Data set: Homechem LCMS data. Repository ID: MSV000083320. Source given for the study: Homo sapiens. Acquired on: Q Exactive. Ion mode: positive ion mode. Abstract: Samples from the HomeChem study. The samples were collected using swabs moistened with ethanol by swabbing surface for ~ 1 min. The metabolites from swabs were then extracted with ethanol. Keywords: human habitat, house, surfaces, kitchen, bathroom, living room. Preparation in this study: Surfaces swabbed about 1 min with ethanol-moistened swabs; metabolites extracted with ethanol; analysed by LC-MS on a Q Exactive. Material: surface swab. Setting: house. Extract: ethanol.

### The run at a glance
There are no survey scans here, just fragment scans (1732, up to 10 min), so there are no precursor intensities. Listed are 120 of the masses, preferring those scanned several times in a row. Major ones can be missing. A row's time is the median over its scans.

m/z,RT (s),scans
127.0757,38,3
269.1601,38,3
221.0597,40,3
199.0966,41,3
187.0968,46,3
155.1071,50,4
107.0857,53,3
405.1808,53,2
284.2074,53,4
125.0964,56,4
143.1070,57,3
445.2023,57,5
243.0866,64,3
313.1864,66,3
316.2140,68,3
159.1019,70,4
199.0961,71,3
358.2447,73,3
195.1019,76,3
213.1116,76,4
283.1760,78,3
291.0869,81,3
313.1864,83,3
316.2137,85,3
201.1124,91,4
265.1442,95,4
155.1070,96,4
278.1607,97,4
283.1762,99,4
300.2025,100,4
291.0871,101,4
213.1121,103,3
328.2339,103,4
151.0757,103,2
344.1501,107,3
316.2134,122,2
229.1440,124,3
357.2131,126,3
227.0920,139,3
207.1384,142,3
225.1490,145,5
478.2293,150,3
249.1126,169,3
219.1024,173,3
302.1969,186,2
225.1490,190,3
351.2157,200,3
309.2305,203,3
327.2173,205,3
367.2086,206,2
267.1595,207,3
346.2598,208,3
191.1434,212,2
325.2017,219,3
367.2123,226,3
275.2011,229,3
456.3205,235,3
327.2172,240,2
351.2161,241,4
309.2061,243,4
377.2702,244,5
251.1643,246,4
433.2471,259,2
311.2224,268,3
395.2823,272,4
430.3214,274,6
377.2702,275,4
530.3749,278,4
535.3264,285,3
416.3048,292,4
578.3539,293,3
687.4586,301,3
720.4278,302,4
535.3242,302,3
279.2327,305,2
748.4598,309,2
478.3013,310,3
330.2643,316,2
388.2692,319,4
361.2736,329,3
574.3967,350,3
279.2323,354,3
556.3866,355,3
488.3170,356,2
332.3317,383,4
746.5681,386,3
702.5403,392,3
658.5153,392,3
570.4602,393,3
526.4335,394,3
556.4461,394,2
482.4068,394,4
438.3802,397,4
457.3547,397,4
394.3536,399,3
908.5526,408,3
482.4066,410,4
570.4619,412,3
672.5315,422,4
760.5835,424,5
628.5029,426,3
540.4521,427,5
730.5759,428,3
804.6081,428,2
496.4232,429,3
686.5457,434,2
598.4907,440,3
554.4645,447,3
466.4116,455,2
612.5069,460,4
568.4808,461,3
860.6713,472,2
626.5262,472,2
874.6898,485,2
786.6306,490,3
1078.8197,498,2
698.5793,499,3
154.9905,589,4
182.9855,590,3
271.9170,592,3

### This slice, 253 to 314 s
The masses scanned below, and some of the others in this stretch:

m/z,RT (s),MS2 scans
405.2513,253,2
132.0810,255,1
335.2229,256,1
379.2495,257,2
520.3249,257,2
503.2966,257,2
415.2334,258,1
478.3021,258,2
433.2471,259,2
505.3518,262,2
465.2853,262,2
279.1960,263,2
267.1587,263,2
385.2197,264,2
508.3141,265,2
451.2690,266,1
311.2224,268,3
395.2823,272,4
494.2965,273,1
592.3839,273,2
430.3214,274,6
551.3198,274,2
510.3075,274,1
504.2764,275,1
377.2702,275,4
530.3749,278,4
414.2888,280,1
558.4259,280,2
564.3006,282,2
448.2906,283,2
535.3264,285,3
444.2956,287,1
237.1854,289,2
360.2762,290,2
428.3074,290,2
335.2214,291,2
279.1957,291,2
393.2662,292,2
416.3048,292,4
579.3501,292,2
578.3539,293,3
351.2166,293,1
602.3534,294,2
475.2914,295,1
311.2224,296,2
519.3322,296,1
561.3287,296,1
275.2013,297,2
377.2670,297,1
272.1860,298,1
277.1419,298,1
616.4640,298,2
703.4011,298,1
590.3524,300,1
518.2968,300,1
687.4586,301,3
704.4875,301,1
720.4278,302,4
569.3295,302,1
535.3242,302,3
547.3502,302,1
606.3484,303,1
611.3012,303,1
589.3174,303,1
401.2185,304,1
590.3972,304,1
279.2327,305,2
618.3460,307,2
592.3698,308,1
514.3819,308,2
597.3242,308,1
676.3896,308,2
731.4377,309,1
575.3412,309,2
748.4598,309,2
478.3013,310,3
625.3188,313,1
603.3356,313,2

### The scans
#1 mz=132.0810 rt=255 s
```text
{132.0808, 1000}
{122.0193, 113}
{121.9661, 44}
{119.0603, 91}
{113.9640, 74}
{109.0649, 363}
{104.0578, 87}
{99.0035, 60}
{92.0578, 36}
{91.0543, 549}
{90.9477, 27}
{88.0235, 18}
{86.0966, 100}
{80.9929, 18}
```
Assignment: Composition C9H10N+; not identified further.

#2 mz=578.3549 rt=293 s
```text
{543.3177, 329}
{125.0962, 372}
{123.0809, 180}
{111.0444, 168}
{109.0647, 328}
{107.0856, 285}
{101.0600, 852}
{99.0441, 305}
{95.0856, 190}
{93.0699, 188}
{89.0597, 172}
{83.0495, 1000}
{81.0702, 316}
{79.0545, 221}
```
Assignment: Best ion formula, uncertain: C28H52NO11+. Confidence 0.64.
Peak assignments:
79.0545 C6H7+
81.0702 C6H9+
83.0495 C5H7O+
89.0597 C4H9O2+
93.0699 C7H9+
95.0856 C7H11+
99.0441 C5H7O2+
101.0600 C5H9O2+
107.0856 C8H11+
109.0647 C7H9O+
111.0444 C6H7O2+
123.0809 C8H11O+
125.0962 C8H13O+
543.3177 C28H47O10+ loss of H2O + NH3

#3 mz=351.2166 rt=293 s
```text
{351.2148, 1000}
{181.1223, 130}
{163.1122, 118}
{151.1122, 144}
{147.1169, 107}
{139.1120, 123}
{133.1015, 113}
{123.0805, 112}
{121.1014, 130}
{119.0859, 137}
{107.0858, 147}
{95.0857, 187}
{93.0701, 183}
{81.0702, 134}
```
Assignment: Best ion formula, uncertain: C18H32NaO5+. Confidence 0.58.
Peak assignments:
81.0702 C6H9+
93.0701 C7H9+
95.0857 C7H11+
107.0858 C8H11+
119.0859 C9H11+
121.1014 C9H13+
123.0805 C8H11O+
133.1015 C10H13+
139.1120 C9H15O+
147.1169 C11H15+
151.1122 C10H15O+
163.1122 C11H15O+
181.1223 C11H17O2+
351.2148 C18H32NaO5+ (precursor)

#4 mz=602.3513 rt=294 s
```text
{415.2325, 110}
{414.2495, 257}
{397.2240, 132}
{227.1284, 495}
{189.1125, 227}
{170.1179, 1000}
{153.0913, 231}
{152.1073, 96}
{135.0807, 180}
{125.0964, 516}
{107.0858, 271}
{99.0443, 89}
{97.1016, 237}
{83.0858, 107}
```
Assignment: Best ion formula, uncertain: C30H52NO11+. Confidence 0.67.
Peak assignments:
83.0858 C6H11+
97.1016 C7H13+
99.0443 C5H7O2+
107.0858 C8H11+
125.0964 C8H13O+
135.0807 C9H11O+
152.1073 C9H14NO+
153.0913 C9H13O2+
170.1179 C9H16NO2+
189.1125 C9H17O4+
227.1284 C12H19O4+
397.2240 C21H33O7+
414.2495 C21H36NO7+
415.2325 C21H35O8+

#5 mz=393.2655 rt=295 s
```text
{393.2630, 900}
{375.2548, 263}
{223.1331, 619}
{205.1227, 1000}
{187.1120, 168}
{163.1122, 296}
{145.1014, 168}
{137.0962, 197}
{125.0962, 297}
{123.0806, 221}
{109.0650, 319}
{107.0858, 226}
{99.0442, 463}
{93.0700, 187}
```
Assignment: Composition C23H37O5+; not identified further. A better scan would help confirm this. Confidence 0.94.
Peak assignments:
93.0700 C7H9+
99.0442 C5H7O2+
107.0858 C8H11+
109.0650 C7H9O+
123.0806 C8H11O+
125.0962 C8H13O+
137.0962 C9H13O+
145.1014 C11H13+
163.1122 C11H15O+
187.1120 C13H15O+
205.1227 C13H17O2+
223.1331 C13H19O3+
375.2548 C23H35O4+ loss of H2O
393.2630 C23H37O5+ (precursor)

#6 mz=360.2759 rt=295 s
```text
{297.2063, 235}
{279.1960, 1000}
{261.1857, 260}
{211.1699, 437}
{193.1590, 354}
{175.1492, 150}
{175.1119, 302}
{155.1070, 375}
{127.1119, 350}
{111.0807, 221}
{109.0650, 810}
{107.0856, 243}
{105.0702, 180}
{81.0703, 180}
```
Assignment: Formula candidates: C19H38NO5+, score 0.76. If C19H38NO5+: fragment formulas: 297.2063 C17H29O4+, 279.1960 C17H27O3+, 261.1857 C17H25O2+, 211.1699 C13H23O2+, 193.1590 C13H21O+, 175.1492 C13H19+, 175.1119 C12H15O+, 155.1070 C9H15O2+, 127.1119 C8H15O+, 111.0807 C7H11O+, 109.0650 C7H9O+, 107.0856 C8H11+, 105.0702 C8H9+, 81.0703 C6H9+. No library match.

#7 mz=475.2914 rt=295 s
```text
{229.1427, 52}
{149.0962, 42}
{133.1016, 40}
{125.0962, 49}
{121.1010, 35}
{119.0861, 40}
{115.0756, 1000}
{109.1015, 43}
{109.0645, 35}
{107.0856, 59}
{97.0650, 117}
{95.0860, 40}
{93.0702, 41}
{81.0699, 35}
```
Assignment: Likely CC1OC(OC2CCC(OC3CCC(OC4CCC(O)OC4C)OC3C)OC2C)CCC1O (C24H42O9, [M+H]+). Confidence 0.72.
Structure candidates for C24H42O9 [M+H]+, most likely first:
CC1OC(OC2CCC(OC3CCC(OC4CCC(O)OC4C)OC3C)OC2C)CCC1O: 72%
not listed: 28%
Peak assignments:
93.0702 C7H9+
97.0650 C6H9O+
107.0856 C8H11+
109.1015 C8H13+
115.0756 C6H11O2+
119.0861 C9H11+
125.0962 C8H13O+
149.0962 C10H13O+

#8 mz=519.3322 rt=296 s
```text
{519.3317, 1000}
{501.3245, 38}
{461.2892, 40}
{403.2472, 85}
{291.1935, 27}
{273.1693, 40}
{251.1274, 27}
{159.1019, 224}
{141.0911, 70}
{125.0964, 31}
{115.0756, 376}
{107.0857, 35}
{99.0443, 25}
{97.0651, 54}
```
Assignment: Best ion formula, uncertain: C30H47O7+. This spectrum alone may not be enough to confirm it. Confidence 0.50.
Peak assignments:
97.0651 C6H9O+
99.0443 C5H7O2+
107.0857 C8H11+
115.0756 C6H11O2+
125.0964 C8H13O+
141.0911 C8H13O2+
159.1019 C8H15O3+
251.1274 C14H19O4+
273.1693 C14H25O5+
403.2472 C24H35O5+
461.2892 C27H41O6+ loss of C3H6O
519.3317 C30H47O7+ (precursor)

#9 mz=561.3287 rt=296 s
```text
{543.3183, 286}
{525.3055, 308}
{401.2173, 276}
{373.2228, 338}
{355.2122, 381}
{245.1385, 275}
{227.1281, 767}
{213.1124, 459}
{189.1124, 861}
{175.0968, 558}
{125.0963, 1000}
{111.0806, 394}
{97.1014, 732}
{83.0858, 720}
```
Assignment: Best ion formula, uncertain: C28H49O11+.
Peak assignments:
83.0858 C6H11+
97.1014 C7H13+
111.0806 C7H11O+
125.0963 C8H13O+
175.0968 C8H15O4+
189.1124 C9H17O4+
213.1124 C11H17O4+
227.1281 C12H19O4+
245.1385 C12H21O5+
355.2122 C19H31O6+
373.2228 C19H33O7+
401.2173 C20H33O8+
525.3055 C28H45O9+ loss of 2 H2O
543.3183 C28H47O10+ loss of H2O

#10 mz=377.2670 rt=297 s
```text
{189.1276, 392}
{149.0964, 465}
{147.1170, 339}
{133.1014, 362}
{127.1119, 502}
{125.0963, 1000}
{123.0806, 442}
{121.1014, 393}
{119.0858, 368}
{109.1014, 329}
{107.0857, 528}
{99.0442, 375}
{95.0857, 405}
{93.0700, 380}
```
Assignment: Small ions: 149.0964 C10H13O+, 147.1170 C11H15+, 133.1014 C10H13+, 127.1119 C8H15O+, 125.0963 C8H13O+, 123.0806 C8H11O+, 121.1014 C9H13+, 119.0858 C9H11+, 109.1014 C8H13+, 107.0857 C8H11+, 99.0442 C5H7O2+, 95.0857 C7H11+, 93.0700 C7H9+. Formula candidates: C21H38NaO4+, score 0.23; C18H37N2O6+, score 0.10. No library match.

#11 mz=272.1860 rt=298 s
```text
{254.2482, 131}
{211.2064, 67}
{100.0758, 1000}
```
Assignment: Best ion formula, uncertain: C14H26NO4+. Confidence 0.56.
Peak assignments:
100.0758 C5H10NO+

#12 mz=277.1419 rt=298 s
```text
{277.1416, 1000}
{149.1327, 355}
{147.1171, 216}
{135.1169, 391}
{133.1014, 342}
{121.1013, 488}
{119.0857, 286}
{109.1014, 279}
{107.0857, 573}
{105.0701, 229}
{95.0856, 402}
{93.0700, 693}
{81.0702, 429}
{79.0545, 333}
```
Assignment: Ion C14H22NaO4+, likely [M+Na]+ of C14H22O4; structure open. Confidence 0.86.
Peak assignments:
79.0545 C6H7+
81.0702 C6H9+
93.0700 C7H9+
95.0856 C7H11+
105.0701 C8H9+
107.0857 C8H11+
109.1014 C8H13+
119.0857 C9H11+
121.1013 C9H13+
133.1014 C10H13+
135.1169 C10H15+
147.1171 C11H15+
149.1327 C11H17+
277.1416 C14H22NaO4+ (precursor)

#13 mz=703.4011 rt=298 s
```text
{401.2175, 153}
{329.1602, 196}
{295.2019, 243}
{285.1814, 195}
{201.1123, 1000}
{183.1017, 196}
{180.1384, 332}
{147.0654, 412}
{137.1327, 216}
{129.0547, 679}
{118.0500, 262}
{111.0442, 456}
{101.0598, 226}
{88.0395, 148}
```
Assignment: Small ions: 137.1327 C10H17+, 129.0547 C6H9O3+, 118.0500 C4H8NO3+, 111.0442 C6H7O2+, 101.0598 C5H9O2+, 88.0395 C3H6NO2+. Formula candidates: C34H59N2O13+, score 0.26. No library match.

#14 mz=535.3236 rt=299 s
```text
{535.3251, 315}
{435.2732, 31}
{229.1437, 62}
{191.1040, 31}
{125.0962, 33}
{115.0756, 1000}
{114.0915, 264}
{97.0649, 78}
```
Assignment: Best ion formula, uncertain: C28H48NaO8+. A better scan would help confirm this. Confidence 0.63.
Peak assignments:
97.0649 C6H9O+
115.0756 C6H11O2+
229.1437 C12H21O4+
535.3251 C28H48NaO8+ (precursor)

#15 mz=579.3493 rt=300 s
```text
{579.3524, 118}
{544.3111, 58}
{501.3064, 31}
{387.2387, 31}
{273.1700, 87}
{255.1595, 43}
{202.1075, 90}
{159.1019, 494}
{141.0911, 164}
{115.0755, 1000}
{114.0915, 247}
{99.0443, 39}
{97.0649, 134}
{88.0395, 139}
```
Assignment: Small ions: 159.1019 C8H15O3+, 141.0911 C8H13O2+, 115.0755 C6H11O2+, 114.0915 C6H12NO+, 97.0649 C6H9O+, 88.0395 C3H6NO2+. Formula candidates: C27H51N2O11+, score 0.23. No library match.

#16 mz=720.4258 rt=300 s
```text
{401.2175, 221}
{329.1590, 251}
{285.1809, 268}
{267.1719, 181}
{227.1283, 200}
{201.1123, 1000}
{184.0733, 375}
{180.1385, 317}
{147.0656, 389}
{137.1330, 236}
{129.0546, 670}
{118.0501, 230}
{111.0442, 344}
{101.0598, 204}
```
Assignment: Small ions: 147.0656 C6H11O4+, 137.1330 C10H17+, 129.0546 C6H9O3+, 118.0501 C4H8NO3+, 111.0442 C6H7O2+, 101.0598 C5H9O2+. No confident formula. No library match.

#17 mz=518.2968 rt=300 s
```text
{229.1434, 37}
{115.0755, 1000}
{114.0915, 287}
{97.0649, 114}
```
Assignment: Best ion formula, uncertain: C23H45NNaO10+. This ion alone may not settle the call. Confidence 0.65.
Peak assignments:
97.0649 C6H9O+
114.0915 C6H12NO+
115.0755 C6H11O2+

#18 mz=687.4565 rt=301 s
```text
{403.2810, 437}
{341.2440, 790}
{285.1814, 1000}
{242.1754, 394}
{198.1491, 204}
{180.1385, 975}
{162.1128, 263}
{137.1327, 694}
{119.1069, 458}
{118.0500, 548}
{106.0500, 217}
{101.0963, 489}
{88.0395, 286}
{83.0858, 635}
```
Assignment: Ion C34H63N4O10+, likely [M+H]+ of C34H62N4O10; structure open. Confidence 0.81.
Structure candidates for C34H62N4O10 [M+H]+, most likely first:
CC1(C)CC(NC(=O)OCCCCCCOC(=O)NC2CC(C)(C)CC(C)(CNC(=O)OCCO)C2)CC(C)(CNC(=O)OCCO)C1 (in silico): 15%
CC1(C)CC(NC(=O)OCCO)CC(C)(CNC(=O)OCCCCCCOC(=O)NCC2(C)CC(NC(=O)OCCO)CC(C)(C)C2)C1 (in silico): 3%
not listed: 82%
Peak assignments:
83.0858 C6H11+
88.0395 C3H6NO2+
101.0963 C6H13O+
106.0500 C3H8NO3+
118.0500 C4H8NO3+
119.1069 C6H15O2+
137.1327 C10H17+
162.1128 C7H16NO3+
180.1385 C11H18NO+
198.1491 C11H20NO2+
242.1754 C13H24NO3+
285.1814 C14H25N2O4+
341.2440 C18H33N2O4+
403.2810 C20H39N2O6+

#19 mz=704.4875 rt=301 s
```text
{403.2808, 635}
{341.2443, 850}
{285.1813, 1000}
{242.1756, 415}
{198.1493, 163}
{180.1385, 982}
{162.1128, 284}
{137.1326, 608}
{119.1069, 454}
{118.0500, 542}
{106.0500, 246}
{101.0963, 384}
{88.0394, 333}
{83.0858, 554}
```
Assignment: Elutes with scan 18, and together they fit one molecule, C34H62N4O10, as [M+H]+ there and [M+NH4]+ here. Going by this scan only: Small ions: 162.1128 C7H16NO3+, 137.1326 C10H17+, 119.1069 C6H15O2+, 118.0500 C4H8NO3+, 106.0500 C3H8NO3+, 101.0963 C6H13O+, 88.0394 C3H6NO2+, 83.0858 C6H11+. No confident formula. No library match.

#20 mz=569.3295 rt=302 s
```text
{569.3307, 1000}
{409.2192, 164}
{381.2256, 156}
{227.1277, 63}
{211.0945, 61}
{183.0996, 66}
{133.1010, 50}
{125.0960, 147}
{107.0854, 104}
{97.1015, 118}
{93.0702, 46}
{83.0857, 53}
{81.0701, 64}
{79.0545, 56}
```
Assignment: Best ion formula, uncertain: C28H50NaO10+.
Peak assignments:
79.0545 C6H7+
81.0701 C6H9+
83.0857 C6H11+
93.0702 C7H9+
97.1015 C7H13+
107.0854 C8H11+
125.0960 C8H13O+
133.1010 C10H13+
183.0996 C8H16NaO3+
211.0945 C9H16NaO4+
227.1277 C12H19O4+
381.2256 C19H34NaO6+
409.2192 C20H34NaO7+
569.3307 C28H50NaO10+ (precursor)

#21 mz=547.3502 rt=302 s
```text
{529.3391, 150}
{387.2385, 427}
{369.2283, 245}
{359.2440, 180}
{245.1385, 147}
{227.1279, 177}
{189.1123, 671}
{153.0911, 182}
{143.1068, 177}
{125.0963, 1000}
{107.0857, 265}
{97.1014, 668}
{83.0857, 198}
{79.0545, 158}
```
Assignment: Ion C28H51O10+, likely [M+H]+ of C28H50O10; structure open. Confidence 0.83.
Peak assignments:
79.0545 C6H7+
83.0857 C6H11+
97.1014 C7H13+
107.0857 C8H11+
125.0963 C8H13O+
143.1068 C8H15O2+
153.0911 C9H13O2+
189.1123 C9H17O4+
227.1279 C12H19O4+
245.1385 C12H21O5+
359.2440 C19H35O6+
369.2283 C20H33O6+
387.2385 C20H35O7+
529.3391 C28H49O9+ loss of H2O

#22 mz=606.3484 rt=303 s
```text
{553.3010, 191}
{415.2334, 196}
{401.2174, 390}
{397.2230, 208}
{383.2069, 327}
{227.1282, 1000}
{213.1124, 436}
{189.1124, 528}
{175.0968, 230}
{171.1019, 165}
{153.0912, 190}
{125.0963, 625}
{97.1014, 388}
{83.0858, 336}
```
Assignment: Best ion formula, uncertain: C29H52NO12+.
Peak assignments:
83.0858 C6H11+
97.1014 C7H13+
125.0963 C8H13O+
153.0912 C9H13O2+
171.1019 C9H15O3+
175.0968 C8H15O4+
189.1124 C9H17O4+
213.1124 C11H17O4+
227.1282 C12H19O4+
383.2069 C20H31O7+
397.2230 C21H33O7+
401.2174 C20H33O8+
415.2334 C21H35O8+
553.3010 C29H45O10+ loss of 2 H2O + NH3

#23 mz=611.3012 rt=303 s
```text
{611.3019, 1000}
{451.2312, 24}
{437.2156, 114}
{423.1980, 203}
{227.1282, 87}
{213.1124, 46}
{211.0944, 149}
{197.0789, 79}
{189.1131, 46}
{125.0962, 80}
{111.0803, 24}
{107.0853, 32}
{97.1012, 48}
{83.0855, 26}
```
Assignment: Best ion formula, uncertain: C29H48NaO12+.
Peak assignments:
83.0855 C6H11+
97.1012 C7H13+
107.0853 C8H11+
111.0803 C7H11O+
125.0962 C8H13O+
189.1131 C9H17O4+
197.0789 C8H14NaO4+
211.0944 C9H16NaO4+
213.1124 C11H17O4+
227.1282 C12H19O4+
423.1980 C20H32NaO8+
437.2156 C21H34NaO8+
451.2312 C22H36NaO8+
611.3019 C29H48NaO12+ (precursor)

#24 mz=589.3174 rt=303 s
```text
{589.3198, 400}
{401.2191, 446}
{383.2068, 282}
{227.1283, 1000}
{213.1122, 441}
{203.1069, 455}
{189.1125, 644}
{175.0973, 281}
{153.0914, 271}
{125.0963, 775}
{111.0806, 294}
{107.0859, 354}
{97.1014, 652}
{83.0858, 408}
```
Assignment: Small ions: 125.0963 C8H13O+, 111.0806 C7H11O+, 107.0859 C8H11+, 97.1014 C7H13+, 83.0858 C6H11+. No confident formula. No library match.

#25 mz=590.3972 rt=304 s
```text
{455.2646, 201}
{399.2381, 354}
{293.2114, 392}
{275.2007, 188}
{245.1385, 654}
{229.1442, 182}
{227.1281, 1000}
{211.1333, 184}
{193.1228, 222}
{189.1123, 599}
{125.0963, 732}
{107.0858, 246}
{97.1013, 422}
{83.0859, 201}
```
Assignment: Small ions: 125.0963 C8H13O+, 107.0858 C8H11+, 97.1013 C7H13+, 83.0859 C6H11+. No confident formula. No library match.

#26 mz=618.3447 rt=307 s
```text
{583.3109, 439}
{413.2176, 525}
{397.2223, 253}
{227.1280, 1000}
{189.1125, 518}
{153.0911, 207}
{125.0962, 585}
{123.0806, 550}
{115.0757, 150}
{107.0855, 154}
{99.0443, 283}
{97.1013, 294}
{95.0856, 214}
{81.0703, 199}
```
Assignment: Small ions: 125.0962 C8H13O+, 123.0806 C8H11O+, 115.0757 C6H11O2+, 107.0855 C8H11+, 99.0443 C5H7O2+, 97.1013 C7H13+, 95.0856 C7H11+, 81.0703 C6H9+. No confident formula. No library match.

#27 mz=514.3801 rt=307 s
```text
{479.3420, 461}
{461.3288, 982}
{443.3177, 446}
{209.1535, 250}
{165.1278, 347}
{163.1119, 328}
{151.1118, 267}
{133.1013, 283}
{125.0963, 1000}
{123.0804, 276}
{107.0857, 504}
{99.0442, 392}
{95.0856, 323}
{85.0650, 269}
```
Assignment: Neutral losses: H2O + NH3 to 479.3420. Small ions: 165.1278 C11H17O+, 163.1119 C11H15O+, 151.1118 C10H15O+, 133.1013 C10H13+, 125.0963 C8H13O+, 107.0857 C8H11+, 99.0442 C5H7O2+, 95.0856 C7H11+, 85.0650 C5H9O+. No confident formula. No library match.

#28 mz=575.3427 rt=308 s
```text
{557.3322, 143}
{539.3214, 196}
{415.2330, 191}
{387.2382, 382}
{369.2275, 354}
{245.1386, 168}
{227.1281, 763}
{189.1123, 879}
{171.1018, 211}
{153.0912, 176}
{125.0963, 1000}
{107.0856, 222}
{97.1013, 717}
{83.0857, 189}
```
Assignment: Best ion formula, uncertain: C29H51O11+.
Peak assignments:
83.0857 C6H11+
97.1013 C7H13+
107.0856 C8H11+
125.0963 C8H13O+
153.0912 C9H13O2+
171.1018 C9H15O3+
189.1123 C9H17O4+
227.1281 C12H19O4+
245.1386 C12H21O5+
369.2275 C20H33O6+
387.2382 C20H35O7+
415.2330 C21H35O8+
539.3214 C29H47O9+ loss of 2 H2O
557.3322 C29H49O10+ loss of H2O

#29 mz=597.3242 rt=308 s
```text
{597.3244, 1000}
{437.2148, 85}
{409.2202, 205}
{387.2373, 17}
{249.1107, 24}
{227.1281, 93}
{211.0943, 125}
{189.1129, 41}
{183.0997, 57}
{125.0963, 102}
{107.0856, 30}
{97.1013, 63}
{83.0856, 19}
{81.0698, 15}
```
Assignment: Best ion formula, uncertain: C29H50NaO11+.
Peak assignments:
81.0698 C6H9+
83.0856 C6H11+
97.1013 C7H13+
107.0856 C8H11+
125.0963 C8H13O+
183.0997 C8H16NaO3+
189.1129 C9H17O4+
211.0943 C9H16NaO4+
227.1281 C12H19O4+
249.1107 C12H18NaO4+
409.2202 C20H34NaO7+
437.2148 C21H34NaO8+
597.3244 C29H50NaO11+ (precursor)

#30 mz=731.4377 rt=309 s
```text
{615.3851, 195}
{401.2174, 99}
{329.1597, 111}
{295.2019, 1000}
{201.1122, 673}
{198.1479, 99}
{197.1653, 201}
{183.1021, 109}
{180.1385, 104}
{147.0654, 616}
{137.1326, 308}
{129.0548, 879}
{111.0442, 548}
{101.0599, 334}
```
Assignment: Best ion formula, uncertain: C36H63N2O13+. Confidence 0.51.
Peak assignments:
101.0599 C5H9O2+
111.0442 C6H7O2+
129.0548 C6H9O3+
137.1326 C10H17+
147.0654 C6H11O4+
180.1385 C11H18NO+
183.1021 C10H15O3+
197.1653 C11H21N2O+
201.1122 C10H17O4+
295.2019 C16H27N2O3+
329.1597 C16H25O7+
401.2174 C20H33O8+
615.3851 C31H55N2O10+

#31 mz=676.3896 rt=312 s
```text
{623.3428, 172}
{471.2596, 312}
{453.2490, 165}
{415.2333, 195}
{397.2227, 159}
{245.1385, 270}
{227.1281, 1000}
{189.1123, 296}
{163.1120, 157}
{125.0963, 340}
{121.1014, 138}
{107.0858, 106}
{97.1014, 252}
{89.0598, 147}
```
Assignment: Small ions: 163.1120 C11H15O+, 125.0963 C8H13O+, 121.1014 C9H13+, 107.0858 C8H11+, 97.1014 C7H13+, 89.0598 C4H9O2+. Formula candidates: C33H58NO13+, score 0.15. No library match.

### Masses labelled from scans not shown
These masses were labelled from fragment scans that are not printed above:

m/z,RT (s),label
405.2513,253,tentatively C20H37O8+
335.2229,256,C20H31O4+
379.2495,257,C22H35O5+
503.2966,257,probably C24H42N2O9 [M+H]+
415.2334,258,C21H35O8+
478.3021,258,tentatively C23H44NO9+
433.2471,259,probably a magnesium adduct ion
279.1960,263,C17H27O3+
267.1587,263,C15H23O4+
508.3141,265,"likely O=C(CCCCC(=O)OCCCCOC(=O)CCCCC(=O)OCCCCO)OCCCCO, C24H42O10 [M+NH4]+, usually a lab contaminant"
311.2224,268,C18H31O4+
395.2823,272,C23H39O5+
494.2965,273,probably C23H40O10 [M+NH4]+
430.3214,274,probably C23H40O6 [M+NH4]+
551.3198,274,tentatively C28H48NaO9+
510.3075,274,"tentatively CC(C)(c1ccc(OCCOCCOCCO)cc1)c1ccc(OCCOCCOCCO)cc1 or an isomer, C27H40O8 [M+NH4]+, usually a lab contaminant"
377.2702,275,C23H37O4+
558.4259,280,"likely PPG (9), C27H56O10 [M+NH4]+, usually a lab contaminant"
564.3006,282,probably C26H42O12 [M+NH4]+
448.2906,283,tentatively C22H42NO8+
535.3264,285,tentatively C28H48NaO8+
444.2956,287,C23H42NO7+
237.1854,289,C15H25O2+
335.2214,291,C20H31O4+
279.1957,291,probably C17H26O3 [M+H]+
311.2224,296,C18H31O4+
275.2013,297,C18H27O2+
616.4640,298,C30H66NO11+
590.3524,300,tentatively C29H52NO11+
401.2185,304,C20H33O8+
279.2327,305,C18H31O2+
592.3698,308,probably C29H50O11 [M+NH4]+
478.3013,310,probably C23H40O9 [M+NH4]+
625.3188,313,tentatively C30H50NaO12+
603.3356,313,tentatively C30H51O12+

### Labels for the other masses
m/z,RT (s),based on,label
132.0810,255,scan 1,probably C9H10N+
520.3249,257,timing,probably [M+NH4]+ of the molecule that gives 503.2966 (C24H42N2O9)
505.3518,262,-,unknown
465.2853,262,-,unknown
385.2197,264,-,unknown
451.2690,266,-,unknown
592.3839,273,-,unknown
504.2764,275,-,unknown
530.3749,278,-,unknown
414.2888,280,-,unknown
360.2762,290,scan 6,unknown
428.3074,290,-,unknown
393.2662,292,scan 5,probably C23H37O5+
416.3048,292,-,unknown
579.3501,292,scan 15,unknown
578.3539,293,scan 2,tentatively C28H52NO11+
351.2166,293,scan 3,tentatively C18H32NaO5+
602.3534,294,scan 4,tentatively C30H52NO11+
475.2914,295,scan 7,"likely CC1OC(OC2CCC(OC3CCC(OC4CCC(O)OC4C)OC3C)OC2C)CCC1O, C24H42O9 [M+H]+"
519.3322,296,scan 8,tentatively C30H47O7+
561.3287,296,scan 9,tentatively C28H49O11+
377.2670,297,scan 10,unknown
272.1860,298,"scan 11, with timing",probably [M+NH4]+ of the molecule that gives 277.1419 (C14H22O4)
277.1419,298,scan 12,probably C14H22O4 [M+Na]+
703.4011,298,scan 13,unknown
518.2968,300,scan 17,tentatively C23H45NNaO10+
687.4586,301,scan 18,probably C34H62N4O10 [M+H]+
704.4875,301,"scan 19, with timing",probably [M+NH4]+ of the molecule that gives 687.4586 (C34H62N4O10)
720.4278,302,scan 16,unknown
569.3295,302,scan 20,tentatively C28H50NaO10+
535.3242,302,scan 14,tentatively C28H48NaO8+
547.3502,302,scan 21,probably C28H50O10 [M+H]+
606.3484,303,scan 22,tentatively C29H52NO12+
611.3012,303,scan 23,tentatively C29H48NaO12+
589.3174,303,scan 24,unknown
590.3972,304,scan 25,unknown
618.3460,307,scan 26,unknown
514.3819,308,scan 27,unknown
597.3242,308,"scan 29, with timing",probably [M+Na]+ of the molecule that gives 592.3698 (C29H50O11)
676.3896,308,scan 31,unknown
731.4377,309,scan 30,tentatively C36H63N2O13+
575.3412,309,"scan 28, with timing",probably [M+H]+ of the molecule that gives 592.3698 (C29H50O11)
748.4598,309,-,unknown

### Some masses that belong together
- At 257 s, 2 masses probably come from one molecule, C24H42N2O9: 503.2966 [M+H]+ and 520.3249 [M+NH4]+.
- At 298 s, 2 masses probably come from one molecule, C14H22O4: 277.1419 [M+Na]+ and 272.1860 [M+NH4]+.
- At 301 s, 2 masses probably come from one molecule, C34H62N4O10: 687.4586 [M+H]+ and 704.4875 [M+NH4]+.
- At 308 s, 3 masses probably come from one molecule, C29H50O11: 592.3698 [M+NH4]+, 575.3412 [M+H]+ and 597.3242 [M+Na]+.